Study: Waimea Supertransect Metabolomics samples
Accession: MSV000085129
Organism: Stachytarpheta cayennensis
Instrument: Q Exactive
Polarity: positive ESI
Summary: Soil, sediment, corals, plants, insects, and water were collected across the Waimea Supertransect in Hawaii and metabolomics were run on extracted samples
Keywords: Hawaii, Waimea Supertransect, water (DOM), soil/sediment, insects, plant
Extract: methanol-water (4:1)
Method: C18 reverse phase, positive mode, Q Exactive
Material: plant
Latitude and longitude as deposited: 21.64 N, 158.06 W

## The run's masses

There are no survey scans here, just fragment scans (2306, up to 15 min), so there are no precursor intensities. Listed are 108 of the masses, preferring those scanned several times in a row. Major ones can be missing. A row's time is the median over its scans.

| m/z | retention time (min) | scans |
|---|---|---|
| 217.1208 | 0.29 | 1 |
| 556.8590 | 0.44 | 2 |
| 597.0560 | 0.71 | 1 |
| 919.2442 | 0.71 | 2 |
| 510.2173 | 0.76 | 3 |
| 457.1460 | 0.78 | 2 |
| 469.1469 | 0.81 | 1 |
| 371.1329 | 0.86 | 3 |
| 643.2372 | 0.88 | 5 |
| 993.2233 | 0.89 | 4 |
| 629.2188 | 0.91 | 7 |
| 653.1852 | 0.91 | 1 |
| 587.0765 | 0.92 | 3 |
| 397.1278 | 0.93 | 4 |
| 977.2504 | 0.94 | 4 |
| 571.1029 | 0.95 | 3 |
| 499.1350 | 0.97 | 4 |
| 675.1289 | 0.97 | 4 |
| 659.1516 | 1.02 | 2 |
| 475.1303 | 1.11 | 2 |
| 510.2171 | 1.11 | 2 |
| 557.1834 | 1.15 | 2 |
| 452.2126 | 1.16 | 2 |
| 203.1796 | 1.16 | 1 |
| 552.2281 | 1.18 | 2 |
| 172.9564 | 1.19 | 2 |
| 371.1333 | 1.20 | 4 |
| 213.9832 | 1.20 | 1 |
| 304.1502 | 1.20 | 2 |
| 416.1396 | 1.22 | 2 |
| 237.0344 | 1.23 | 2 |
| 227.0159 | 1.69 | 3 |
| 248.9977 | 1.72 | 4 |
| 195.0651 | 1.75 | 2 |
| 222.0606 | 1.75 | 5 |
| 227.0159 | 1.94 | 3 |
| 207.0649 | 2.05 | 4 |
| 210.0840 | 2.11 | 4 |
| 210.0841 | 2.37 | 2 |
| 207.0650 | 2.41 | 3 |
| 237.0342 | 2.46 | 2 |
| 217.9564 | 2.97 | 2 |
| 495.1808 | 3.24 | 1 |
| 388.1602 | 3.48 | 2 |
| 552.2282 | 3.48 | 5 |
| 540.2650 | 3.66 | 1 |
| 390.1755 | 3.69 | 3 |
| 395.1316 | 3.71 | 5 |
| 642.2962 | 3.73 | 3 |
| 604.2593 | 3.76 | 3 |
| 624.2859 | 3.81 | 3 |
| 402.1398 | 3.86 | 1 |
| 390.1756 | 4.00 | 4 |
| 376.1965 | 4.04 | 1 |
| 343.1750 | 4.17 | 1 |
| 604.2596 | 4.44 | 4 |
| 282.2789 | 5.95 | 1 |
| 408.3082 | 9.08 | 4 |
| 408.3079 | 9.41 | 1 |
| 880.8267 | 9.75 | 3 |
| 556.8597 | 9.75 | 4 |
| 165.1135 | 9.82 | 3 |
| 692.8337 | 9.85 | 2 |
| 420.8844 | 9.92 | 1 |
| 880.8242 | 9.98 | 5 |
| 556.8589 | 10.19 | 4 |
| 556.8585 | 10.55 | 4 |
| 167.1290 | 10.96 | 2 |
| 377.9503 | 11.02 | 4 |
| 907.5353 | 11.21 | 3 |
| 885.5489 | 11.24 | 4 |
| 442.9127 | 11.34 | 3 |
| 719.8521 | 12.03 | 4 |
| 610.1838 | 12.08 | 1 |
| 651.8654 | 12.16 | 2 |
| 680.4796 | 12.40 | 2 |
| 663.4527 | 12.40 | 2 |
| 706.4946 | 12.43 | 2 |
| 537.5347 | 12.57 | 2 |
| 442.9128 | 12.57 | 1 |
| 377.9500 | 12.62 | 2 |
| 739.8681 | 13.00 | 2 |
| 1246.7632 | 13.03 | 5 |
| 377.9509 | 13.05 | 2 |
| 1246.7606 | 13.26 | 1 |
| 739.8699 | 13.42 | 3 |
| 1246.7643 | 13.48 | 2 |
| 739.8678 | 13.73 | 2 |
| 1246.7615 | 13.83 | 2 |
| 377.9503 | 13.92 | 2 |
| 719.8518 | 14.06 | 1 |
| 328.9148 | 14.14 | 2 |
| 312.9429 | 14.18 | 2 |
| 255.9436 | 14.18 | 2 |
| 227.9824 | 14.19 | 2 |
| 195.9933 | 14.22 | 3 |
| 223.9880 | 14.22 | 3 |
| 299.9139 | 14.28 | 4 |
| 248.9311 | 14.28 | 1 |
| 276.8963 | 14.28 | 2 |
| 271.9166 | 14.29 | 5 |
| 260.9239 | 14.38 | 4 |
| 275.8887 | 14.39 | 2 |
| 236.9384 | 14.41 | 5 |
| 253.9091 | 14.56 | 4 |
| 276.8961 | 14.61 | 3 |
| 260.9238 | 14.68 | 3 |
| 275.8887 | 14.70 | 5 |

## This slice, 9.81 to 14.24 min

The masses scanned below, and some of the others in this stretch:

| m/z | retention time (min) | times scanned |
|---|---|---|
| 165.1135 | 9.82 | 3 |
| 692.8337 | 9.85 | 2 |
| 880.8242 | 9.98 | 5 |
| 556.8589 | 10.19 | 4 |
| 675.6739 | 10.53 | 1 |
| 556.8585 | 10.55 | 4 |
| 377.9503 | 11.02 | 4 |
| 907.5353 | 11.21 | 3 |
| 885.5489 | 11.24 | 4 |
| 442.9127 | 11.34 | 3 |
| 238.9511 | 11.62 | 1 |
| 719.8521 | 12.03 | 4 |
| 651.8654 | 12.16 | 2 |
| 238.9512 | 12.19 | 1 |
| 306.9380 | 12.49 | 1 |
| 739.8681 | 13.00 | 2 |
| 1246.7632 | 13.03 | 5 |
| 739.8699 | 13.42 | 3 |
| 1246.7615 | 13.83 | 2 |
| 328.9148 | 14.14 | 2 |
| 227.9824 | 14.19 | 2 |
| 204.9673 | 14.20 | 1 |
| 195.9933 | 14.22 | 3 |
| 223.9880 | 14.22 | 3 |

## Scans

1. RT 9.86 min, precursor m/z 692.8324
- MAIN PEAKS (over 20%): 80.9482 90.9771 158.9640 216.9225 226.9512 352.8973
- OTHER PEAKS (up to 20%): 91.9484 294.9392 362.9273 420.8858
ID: Reads as inorganic or metal-containing ion.

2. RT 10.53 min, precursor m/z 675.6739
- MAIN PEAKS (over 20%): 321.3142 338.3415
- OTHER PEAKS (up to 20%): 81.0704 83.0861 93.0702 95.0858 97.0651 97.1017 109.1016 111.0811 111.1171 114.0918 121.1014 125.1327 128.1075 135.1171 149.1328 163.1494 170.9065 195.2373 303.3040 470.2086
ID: The ion is C44H87N2O2+.
Annotated peaks: 81.0704 = C6H9+; 83.0861 = C6H11+; 93.0702 = C7H9+; 95.0858 = C7H11+; 97.0651 = C6H9O+; 97.1017 = C7H13+; 109.1016 = C8H13+; 111.0811 = C7H11O+; 111.1171 = C8H15+; 114.0918 = C6H12NO+; 121.1014 = C9H13+; 125.1327 = C9H17+; 128.1075 = C7H14NO+; 135.1171 = C10H15+; 149.1328 = C11H17+; 163.1494 = C12H19+; 338.3415 = C22H44NO+

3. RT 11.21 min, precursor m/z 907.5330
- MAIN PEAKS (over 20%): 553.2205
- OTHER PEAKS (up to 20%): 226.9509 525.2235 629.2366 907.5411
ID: Tentative composition C55H72N4NaO6+.
Annotated peaks: 525.2235 = C29H32N3NaO5+•; 553.2205 = C33H30N4NaO3+; 629.2366 = C35H34N4NaO6+; 907.5411 = precursor

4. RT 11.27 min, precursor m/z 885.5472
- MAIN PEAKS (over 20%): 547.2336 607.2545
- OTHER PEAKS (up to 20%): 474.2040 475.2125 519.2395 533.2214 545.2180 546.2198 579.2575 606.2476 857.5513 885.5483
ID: [M+H]+ of C55H72N4O6; a weak lead is Pheophytin-b, C=Cc1c(C)c2cc3nc(c4c5[nH]c(cc6nc(cc1[nH]2)C(C=O)=C6CC)c(C)c5C(=O)C4C(=O)OC)C(CCC(=O)OCC=C(C)CCCC(C)CCCC(C)CCCC(C)C)C3C or something close to it.
Annotated peaks: 474.2040 = C27H28N3O5+; 519.2395 = C32H31N4O3+; 545.2180 = C33H29N4O4+; 547.2336 = C33H31N4O4+; 606.2476 = C35H34N4O6+•; 607.2545 = C35H35N4O6+; 885.5483 = precursor
Structure candidates for C55H72N4O6 [M+H]+, most likely first: 38% Pheophytin-b, C=Cc1c(C)c2cc3nc(c4c5[nH]c(cc6nc(cc1[nH]2)C(C=O)=C6CC)c(C)c5C(=O)C4C(=O)OC)C(CCC(=O)OCC=C(C)CCCC(C)CCCC(C)CCCC(C)C)C3C; 62% other

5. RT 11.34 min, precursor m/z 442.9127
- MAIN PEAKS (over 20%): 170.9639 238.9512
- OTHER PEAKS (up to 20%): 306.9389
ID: Reads as inorganic or metal-containing ion.

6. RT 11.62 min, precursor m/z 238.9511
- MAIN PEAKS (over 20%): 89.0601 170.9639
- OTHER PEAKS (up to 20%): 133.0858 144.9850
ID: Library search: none. No formula scored well.

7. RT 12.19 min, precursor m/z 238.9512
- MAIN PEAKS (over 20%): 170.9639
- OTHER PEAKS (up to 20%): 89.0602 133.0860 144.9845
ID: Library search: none. No formula scored well.

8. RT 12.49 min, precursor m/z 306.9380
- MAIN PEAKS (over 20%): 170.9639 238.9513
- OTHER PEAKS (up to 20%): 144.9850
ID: Reads as inorganic or metal-containing ion.

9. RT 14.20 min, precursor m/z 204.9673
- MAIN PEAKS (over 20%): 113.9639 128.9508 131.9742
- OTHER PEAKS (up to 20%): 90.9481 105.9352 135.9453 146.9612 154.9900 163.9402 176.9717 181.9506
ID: Reads as inorganic or metal-containing ion.

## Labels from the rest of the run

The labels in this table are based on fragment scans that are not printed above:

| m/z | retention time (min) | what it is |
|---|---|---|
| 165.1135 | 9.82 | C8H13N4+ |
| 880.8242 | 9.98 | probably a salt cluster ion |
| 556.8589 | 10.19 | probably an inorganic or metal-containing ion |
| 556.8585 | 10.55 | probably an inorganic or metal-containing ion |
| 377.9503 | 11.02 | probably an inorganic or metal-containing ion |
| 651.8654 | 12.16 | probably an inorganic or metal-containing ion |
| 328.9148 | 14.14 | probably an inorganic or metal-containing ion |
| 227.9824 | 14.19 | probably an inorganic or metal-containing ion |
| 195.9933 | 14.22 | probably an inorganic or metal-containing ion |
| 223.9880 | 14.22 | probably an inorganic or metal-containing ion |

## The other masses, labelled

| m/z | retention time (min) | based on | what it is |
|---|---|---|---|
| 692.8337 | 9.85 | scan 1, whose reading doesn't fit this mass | not assigned |
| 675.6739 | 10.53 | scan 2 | C44H87N2O2+ |
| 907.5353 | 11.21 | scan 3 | tentatively C55H72N4NaO6+ |
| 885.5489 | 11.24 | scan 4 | tentatively Pheophytin-b or an isomer, C55H72N4O6 [M+H]+ |
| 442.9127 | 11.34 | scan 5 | probably an inorganic or metal-containing ion |
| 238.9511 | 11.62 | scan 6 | not assigned |
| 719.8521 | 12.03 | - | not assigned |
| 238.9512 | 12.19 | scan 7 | not assigned |
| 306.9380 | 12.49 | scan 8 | probably an inorganic or metal-containing ion |
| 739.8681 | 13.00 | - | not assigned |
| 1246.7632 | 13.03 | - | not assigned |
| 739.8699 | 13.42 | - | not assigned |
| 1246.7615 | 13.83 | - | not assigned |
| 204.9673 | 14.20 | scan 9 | probably an inorganic or metal-containing ion |